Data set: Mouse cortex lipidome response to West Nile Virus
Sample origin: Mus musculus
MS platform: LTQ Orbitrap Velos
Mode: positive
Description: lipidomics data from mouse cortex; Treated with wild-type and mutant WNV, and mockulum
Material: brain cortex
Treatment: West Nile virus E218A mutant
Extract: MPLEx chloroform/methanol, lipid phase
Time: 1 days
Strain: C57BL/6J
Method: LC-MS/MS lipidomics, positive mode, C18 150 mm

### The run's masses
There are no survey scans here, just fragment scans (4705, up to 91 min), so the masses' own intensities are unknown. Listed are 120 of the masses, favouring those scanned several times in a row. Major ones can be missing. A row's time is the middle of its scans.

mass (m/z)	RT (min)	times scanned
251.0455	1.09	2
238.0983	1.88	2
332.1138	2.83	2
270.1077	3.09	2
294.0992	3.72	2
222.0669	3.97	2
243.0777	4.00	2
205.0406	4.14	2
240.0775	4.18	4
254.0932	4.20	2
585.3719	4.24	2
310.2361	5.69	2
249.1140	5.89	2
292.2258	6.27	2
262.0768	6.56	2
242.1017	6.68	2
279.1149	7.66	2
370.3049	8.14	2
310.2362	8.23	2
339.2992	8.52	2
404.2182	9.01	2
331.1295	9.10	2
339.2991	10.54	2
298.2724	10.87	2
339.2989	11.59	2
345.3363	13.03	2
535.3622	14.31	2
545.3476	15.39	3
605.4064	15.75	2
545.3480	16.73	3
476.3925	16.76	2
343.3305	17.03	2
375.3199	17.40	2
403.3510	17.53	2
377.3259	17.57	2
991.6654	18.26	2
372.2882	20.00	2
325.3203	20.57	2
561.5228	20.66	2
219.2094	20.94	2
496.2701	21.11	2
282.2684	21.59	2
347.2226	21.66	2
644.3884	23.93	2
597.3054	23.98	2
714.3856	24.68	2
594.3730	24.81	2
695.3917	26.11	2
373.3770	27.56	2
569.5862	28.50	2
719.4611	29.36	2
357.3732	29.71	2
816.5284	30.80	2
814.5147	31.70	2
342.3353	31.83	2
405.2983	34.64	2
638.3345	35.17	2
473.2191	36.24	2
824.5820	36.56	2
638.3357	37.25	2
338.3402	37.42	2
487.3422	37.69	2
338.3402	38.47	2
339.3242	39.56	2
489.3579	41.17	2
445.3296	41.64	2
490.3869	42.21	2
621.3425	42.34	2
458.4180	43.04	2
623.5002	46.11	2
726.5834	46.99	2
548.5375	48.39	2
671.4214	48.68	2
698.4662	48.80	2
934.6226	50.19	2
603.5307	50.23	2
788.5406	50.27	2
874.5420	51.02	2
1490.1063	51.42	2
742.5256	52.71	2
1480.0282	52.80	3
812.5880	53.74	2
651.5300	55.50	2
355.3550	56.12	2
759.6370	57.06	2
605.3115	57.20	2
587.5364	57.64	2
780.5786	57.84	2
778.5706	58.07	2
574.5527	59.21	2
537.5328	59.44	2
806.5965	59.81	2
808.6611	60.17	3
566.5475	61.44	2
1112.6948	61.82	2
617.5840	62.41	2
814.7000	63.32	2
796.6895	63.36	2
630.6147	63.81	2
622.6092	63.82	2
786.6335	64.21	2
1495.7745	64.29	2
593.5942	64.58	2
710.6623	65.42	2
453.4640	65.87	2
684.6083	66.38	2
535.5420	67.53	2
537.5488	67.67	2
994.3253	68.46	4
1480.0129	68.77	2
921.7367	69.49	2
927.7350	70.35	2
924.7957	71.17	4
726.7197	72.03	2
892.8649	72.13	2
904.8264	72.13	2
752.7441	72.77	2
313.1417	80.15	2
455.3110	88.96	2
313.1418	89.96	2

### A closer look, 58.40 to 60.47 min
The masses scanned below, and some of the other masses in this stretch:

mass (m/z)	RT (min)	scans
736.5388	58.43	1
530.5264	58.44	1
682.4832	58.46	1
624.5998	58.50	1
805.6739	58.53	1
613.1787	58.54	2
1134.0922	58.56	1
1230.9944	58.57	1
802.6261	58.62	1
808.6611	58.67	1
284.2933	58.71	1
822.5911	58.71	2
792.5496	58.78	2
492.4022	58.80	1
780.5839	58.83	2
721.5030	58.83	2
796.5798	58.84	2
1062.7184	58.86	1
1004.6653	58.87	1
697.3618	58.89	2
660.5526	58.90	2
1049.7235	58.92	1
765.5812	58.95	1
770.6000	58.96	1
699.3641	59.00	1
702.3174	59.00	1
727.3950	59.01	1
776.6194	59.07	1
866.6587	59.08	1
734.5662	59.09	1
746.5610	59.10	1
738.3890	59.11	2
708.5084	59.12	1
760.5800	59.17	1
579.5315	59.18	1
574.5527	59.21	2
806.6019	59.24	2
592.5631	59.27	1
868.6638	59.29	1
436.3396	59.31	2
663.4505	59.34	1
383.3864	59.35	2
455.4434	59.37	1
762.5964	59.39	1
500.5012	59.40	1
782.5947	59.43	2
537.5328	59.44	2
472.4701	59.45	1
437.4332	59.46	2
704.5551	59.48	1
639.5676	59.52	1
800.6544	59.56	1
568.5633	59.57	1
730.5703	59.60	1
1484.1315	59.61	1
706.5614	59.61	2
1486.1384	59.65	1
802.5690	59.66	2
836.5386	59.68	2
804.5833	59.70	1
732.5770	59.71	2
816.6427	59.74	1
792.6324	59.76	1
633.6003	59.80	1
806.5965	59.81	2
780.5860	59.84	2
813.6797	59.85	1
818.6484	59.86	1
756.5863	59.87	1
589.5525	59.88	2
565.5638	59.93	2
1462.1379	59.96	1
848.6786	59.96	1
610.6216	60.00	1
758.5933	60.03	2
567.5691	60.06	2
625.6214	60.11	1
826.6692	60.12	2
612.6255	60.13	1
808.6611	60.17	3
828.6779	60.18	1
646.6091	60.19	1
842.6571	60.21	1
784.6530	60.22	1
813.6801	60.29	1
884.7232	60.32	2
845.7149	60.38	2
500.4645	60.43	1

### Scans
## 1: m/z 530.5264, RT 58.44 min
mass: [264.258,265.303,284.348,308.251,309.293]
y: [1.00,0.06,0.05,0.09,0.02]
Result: Tentative composition C36H68NO+. This scan alone may not settle the call.

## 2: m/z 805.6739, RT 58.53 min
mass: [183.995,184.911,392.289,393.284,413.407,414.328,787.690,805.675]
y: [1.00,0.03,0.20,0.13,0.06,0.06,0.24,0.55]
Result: Tentative composition C45H94N2O7P+. This scan alone may not settle the call.

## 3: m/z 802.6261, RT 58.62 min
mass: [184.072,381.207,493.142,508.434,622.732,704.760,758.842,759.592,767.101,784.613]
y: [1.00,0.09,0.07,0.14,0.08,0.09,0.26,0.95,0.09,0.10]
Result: phosphatidylcholine; PC 37:1; C45H88NO8P; [M+H]+.
Assigned peaks: 508.434 = C31H58NO4+

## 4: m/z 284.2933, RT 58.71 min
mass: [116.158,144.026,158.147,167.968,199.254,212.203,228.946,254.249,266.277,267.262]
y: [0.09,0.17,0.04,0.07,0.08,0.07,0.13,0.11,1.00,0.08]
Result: Composition C18H38NO+; not identified further.

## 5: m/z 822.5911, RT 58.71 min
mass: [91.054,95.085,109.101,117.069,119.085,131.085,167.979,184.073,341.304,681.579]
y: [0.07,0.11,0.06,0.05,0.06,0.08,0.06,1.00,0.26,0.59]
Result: Tentative composition C47H85NO8P+. Class: Glycerophospholipids.
Assigned peaks: 681.579 = C45H77O4+ | 341.304 = C21H41O3+ | 184.073 = C5H15NO4P+ | 131.085 = C10H11+ | 119.085 = C9H11+ | 117.069 = C9H9+ | 109.101 = C8H13+ | 95.085 = C7H11+ | 91.054 = C7H7+

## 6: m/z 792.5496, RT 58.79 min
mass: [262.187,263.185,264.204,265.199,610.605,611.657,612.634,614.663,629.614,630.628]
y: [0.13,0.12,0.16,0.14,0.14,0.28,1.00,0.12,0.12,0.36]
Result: Tentative composition C45H79NO8P+. Much of the strong signal is not assigned to this ion.

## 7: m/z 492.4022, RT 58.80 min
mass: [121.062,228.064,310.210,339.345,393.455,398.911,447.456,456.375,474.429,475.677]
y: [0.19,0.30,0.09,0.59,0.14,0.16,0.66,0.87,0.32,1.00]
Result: Tentative composition C30H54NO4+. This scan alone may not settle the call.

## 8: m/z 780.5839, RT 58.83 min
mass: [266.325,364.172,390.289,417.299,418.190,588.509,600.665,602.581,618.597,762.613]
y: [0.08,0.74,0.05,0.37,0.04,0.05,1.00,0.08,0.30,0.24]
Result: Composition C45H83NO7P+; not identified further. This scan alone may not settle the call.

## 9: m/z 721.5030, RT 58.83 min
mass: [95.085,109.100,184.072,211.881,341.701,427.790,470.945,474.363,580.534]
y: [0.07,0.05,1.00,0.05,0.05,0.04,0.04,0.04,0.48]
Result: Small ions: 109.100 C8H13+, 95.085 C7H11+.

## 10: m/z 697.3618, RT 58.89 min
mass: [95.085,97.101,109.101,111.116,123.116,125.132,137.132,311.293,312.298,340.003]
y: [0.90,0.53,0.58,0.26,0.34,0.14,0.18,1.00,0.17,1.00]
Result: Small ions: 137.132 C10H17+, 125.132 C9H17+, 123.116 C9H15+, 111.116 C8H15+, 109.101 C8H13+, 97.101 C7H13+, 95.085 C7H11+.

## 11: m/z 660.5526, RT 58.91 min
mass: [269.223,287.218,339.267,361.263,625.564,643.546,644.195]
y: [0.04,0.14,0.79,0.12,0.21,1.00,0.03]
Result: Tentative composition C41H74NO5+. Much of the strong signal is not assigned to this ion.

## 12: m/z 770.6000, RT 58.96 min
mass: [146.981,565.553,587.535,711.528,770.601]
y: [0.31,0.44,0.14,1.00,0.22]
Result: C42H86NNaO7P+; most likely C42H86NO7P as [M+Na]+. No structure assigned. Class: Glycerophospholipids.
Assigned peaks: 770.601 = C42H86NNaO7P+ (precursor) | 711.528 = C39H77NaO7P+ | 587.535 = C37H72NaO3+ | 565.553 = C37H73O3+ | 146.981 = C2H5NaO4P+

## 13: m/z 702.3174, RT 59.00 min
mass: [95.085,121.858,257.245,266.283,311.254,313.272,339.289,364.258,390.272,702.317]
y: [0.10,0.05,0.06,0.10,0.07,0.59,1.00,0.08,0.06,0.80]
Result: C37H42F2N7O5+ fits the precursor's mass; [M+H]+ of C37H41F2N7O5. Structure not assigned.
Assigned peaks: 702.317 = C37H42F2N7O5+ (precursor) | 257.245 = C12H29N6+ | 95.085 = C7H11+

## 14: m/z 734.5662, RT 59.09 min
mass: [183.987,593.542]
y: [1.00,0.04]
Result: Composition C40H81NO8P+; not identified further.

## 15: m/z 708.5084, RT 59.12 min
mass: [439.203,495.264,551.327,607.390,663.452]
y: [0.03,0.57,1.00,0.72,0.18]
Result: Losses from the precursor: C2H7N to 663.452. Candidate ion formulas, none certain: C44H71NO4P+, score 0.12.

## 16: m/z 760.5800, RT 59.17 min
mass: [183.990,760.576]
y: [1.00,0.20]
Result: Tentative composition C42H83NO8P+. This scan alone may not settle the call. Much of the strong signal is not assigned to this ion.

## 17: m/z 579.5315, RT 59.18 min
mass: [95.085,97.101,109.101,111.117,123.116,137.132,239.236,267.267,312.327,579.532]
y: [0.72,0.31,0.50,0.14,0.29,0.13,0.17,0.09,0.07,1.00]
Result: Tentative composition C37H71O4+.
Assigned peaks: 579.532 = C37H71O4+ (precursor) | 267.267 = C18H35O+ | 239.236 = C16H31O+ | 137.132 = C10H17+ | 123.116 = C9H15+ | 111.117 = C8H15+ | 109.101 = C8H13+ | 97.101 = C7H13+ | 95.085 = C7H11+

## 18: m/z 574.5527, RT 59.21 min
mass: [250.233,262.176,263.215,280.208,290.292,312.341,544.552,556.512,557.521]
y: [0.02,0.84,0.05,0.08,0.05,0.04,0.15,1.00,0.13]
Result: Tentative composition C38H72NO2+. Much of the strong signal is not assigned to this ion.

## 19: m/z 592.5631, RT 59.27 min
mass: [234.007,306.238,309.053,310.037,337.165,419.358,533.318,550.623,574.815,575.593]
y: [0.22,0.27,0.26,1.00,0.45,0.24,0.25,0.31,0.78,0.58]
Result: Tentative composition C38H74NO3+. This scan alone may not settle the call.

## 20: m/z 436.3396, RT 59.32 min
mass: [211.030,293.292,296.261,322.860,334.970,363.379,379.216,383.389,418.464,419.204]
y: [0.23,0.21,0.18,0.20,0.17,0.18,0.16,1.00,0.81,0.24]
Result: Tentative composition C26H46NO4+.

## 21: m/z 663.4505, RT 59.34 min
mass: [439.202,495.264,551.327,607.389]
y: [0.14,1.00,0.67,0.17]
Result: Likely Tris(2,4-di-tert-butylphenyl)phosphate, CC(C)(C)c1ccc(OP(=O)(Oc2ccc(C(C)(C)C)cc2C(C)(C)C)Oc2ccc(C(C)(C)C)cc2C(C)(C)C)c(C(C)(C)C)c1 (C42H63O4P, [M+H]+). Class: Organic phosphoric acids and derivatives.
Ranked candidates for C42H63O4P [M+H]+: Tris(2,4-di-tert-butylphenyl)phosphate, CC(C)(C)c1ccc(OP(=O)(Oc2ccc(C(C)(C)C)cc2C(C)(C)C)Oc2ccc(C(C)(C)C)cc2C(C)(C)C)c(C(C)(C)C)c1 0.80 | tris(3,5-ditert-butylphenyl) phosphate, CC(C)(C)c1cc(OP(=O)(Oc2cc(C(C)(C)C)cc(C(C)(C)C)c2)Oc2cc(C(C)(C)C)cc(C(C)(C)C)c2)cc(C(C)(C)C)c1 0.04 | something else 0.16
Assigned peaks: 607.389 = C38H56O4P+ | 551.327 = C34H48O4P+ | 495.264 = C30H40O4P+ | 439.202 = C26H32O4P+

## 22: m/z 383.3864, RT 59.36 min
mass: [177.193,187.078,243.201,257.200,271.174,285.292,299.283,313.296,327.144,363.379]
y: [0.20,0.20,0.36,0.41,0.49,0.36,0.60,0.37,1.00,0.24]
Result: Tentative composition C25H51O2+. This scan alone may not settle the call. Much of the strong signal is not assigned to this ion.

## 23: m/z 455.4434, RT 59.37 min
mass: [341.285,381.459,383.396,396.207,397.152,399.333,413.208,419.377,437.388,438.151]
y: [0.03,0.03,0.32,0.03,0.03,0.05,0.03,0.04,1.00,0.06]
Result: Tentative composition C29H59O3+. This scan alone may not settle the call. Much of the strong signal is not assigned to this ion.

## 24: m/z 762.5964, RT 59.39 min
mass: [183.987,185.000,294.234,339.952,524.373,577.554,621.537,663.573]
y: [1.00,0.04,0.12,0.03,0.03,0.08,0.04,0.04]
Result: Tentative composition C42H85NO8P+. This scan alone may not settle the call.

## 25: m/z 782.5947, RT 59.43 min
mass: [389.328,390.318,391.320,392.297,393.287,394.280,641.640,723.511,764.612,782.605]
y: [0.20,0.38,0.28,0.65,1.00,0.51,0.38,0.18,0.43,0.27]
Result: Tentative composition C45H83NO7P+. The selected precursor is its M+2 isotope peak.

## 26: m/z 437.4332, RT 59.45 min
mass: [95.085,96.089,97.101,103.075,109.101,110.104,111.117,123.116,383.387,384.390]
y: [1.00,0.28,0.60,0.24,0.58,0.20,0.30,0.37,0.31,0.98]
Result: Small ions: 123.116 C9H15+, 111.117 C8H15+, 109.101 C8H13+, 103.075 C5H11O2+, 97.101 C7H13+, 95.085 C7H11+.

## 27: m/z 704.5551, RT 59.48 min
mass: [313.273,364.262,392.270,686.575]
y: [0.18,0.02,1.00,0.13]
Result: Composition C39H79NO7P+; not identified further. This scan alone may not settle the call.

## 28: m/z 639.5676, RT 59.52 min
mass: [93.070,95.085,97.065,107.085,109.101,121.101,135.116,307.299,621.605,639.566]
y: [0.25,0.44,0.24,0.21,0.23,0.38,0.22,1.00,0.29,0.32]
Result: Tentative composition C43H75O3+.
Assigned peaks: 639.566 = C43H75O3+ (precursor) | 307.299 = C21H39O+ | 135.116 = C10H15+ | 121.101 = C9H13+ | 109.101 = C8H13+ | 107.085 = C8H11+ | 97.065 = C6H9O+ | 95.085 = C7H11+ | 93.070 = C7H9+

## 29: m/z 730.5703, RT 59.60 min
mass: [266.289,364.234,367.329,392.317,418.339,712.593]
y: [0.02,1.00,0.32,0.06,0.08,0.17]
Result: Tentative composition C41H81NO7P+. This scan alone may not settle the call.

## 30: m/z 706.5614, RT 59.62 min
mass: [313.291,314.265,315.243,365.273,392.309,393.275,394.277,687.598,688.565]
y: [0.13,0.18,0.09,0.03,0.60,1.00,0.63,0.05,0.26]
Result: Tentative composition C39H79NO7P+. The selected precursor is its M+2 isotope peak.

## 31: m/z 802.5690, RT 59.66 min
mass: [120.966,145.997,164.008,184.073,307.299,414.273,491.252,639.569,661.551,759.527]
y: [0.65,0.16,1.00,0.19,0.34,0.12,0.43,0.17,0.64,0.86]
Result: Tentative composition C45H82NNaO7P+. Class: Glycerophospholipids.
Assigned peaks: 759.527 = C43H77NaO7P+ | 661.551 = C43H74NaO3+ | 491.252 = C25H41NaO6P+ | 414.273 = C20H42NNaO4P+ | 307.299 = C21H39O+ | 164.008 = C2H8NNaO4P+ | 145.997 = C2H6NNaO3P+

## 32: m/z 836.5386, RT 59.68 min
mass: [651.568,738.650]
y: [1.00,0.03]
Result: Composition C46H79NO10P+; not identified further. Class: Glycerophospholipids. This scan alone may not settle the call.
Assigned peaks: 651.568 = C44H75O3+

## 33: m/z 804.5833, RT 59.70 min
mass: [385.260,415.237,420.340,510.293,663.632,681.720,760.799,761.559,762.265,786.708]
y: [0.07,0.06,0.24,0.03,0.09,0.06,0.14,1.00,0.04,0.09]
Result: Tentative composition C47H83NO7P+. This scan alone may not settle the call. Much of the strong signal is not assigned to this ion.

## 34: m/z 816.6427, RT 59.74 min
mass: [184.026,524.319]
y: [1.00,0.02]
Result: Tentative composition C46H91NO8P+. Much of the strong signal is not assigned to this ion.

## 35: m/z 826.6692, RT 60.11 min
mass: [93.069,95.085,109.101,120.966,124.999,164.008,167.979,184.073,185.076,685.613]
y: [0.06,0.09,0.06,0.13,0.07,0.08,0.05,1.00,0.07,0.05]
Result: Small ions: 109.101 C8H13+, 95.085 C7H11+, 93.069 C7H9+.

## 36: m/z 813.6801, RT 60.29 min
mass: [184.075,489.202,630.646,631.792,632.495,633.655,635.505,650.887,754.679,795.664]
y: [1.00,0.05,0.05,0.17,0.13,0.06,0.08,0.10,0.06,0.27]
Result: [M+H]+ of SM 42:2;O2, C47H93N2O6P.
Assigned peaks: 754.679 = C46H93NO4P+ | 633.655 = C43H85O2+ | 184.075 = C12H10NO+

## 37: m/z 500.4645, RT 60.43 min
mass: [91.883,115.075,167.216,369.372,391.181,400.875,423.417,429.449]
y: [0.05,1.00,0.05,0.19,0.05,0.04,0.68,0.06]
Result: Composition C30H62NO4+; not identified further.
Assigned peaks: 423.417 = C28H55O2+ | 369.372 = C24H49O2+ | 115.075 = C6H11O2+

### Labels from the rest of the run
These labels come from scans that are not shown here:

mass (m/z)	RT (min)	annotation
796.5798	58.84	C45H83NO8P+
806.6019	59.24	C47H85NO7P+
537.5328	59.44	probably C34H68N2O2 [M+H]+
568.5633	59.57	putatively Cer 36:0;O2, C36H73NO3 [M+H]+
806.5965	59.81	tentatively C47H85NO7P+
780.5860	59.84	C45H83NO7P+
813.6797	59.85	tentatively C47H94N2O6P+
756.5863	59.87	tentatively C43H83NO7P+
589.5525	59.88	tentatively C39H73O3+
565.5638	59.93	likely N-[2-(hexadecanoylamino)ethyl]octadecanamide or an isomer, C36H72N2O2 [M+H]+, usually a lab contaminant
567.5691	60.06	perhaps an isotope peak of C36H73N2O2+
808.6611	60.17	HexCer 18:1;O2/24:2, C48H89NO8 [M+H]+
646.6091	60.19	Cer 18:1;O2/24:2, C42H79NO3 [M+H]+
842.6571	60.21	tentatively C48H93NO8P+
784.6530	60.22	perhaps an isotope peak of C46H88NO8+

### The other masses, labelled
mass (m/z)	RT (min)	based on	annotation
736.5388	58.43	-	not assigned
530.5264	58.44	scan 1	tentatively C36H68NO+
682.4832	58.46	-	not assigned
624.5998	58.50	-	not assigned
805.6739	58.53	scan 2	tentatively C45H94N2O7P+
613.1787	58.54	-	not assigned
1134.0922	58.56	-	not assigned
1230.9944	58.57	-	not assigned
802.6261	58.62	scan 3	PC 37:1, C45H88NO8P [M+H]+
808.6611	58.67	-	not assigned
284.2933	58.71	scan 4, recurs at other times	probably C18H38NO+ (perhaps background, or a peak's tail)
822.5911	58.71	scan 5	tentatively C47H85NO8P+
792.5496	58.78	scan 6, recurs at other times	tentatively C45H79NO8P+ (the spectrum may be mixed) (perhaps background, or a peak's tail)
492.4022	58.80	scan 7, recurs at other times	tentatively C30H54NO4+ (perhaps background, or a peak's tail)
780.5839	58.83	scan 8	probably C45H83NO7P+
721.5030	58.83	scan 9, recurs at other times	not assigned (perhaps background, or a peak's tail)
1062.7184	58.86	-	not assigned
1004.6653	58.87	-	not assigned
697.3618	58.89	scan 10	not assigned
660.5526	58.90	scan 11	tentatively C41H74NO5+ (the spectrum may be mixed)
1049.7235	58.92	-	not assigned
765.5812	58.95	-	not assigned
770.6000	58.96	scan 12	probably C42H86NO7P [M+Na]+
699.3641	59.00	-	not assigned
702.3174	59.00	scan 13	probably C37H41F2N7O5 [M+H]+
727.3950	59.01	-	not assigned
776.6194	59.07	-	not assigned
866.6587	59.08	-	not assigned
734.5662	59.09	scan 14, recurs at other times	probably C40H81NO8P+ (perhaps background, or a peak's tail)
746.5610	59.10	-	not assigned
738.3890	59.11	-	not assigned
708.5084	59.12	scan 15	not assigned
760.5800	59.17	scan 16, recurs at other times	tentatively C42H83NO8P+ (the spectrum may be mixed) (perhaps background, or a peak's tail)
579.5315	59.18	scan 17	tentatively C37H71O4+
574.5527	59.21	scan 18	tentatively C38H72NO2+ (the spectrum may be mixed)
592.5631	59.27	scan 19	tentatively C38H74NO3+
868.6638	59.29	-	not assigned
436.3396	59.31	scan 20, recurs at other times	tentatively C26H46NO4+ (perhaps background, or a peak's tail)
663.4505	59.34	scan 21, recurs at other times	likely Tris(2,4-di-tert-butylphenyl)phosphate, C42H63O4P [M+H]+, usually a lab contaminant (perhaps background, or a peak's tail)
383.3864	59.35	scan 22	tentatively C25H51O2+ (the spectrum may be mixed)
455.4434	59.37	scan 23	tentatively C29H59O3+ (the spectrum may be mixed)
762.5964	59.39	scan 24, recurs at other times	tentatively C42H85NO8P+ (perhaps background, or a peak's tail)
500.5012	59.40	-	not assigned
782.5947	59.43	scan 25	perhaps an isotope peak of C45H83NO7P+
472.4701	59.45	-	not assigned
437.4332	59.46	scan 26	not assigned
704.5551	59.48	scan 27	probably C39H79NO7P+
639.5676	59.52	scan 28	tentatively C43H75O3+
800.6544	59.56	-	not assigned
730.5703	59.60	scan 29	tentatively C41H81NO7P+
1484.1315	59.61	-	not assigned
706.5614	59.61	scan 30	perhaps an isotope peak of C39H79NO7P+
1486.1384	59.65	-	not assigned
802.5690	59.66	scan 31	tentatively C45H82NNaO7P+
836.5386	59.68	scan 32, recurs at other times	probably C46H79NO10P+ (perhaps background, or a peak's tail)
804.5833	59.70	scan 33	tentatively C47H83NO7P+ (the spectrum may be mixed)
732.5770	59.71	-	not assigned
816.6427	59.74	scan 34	tentatively C46H91NO8P+ (the spectrum may be mixed)
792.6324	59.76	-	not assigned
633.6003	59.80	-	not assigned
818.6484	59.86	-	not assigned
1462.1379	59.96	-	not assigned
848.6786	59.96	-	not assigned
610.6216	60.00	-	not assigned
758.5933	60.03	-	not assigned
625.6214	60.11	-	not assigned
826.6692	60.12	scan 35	not assigned
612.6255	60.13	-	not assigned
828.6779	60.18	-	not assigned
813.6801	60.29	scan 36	SM 42:2;O2, C47H93N2O6P [M+H]+
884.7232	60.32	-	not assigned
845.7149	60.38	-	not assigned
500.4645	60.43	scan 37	C30H62NO4+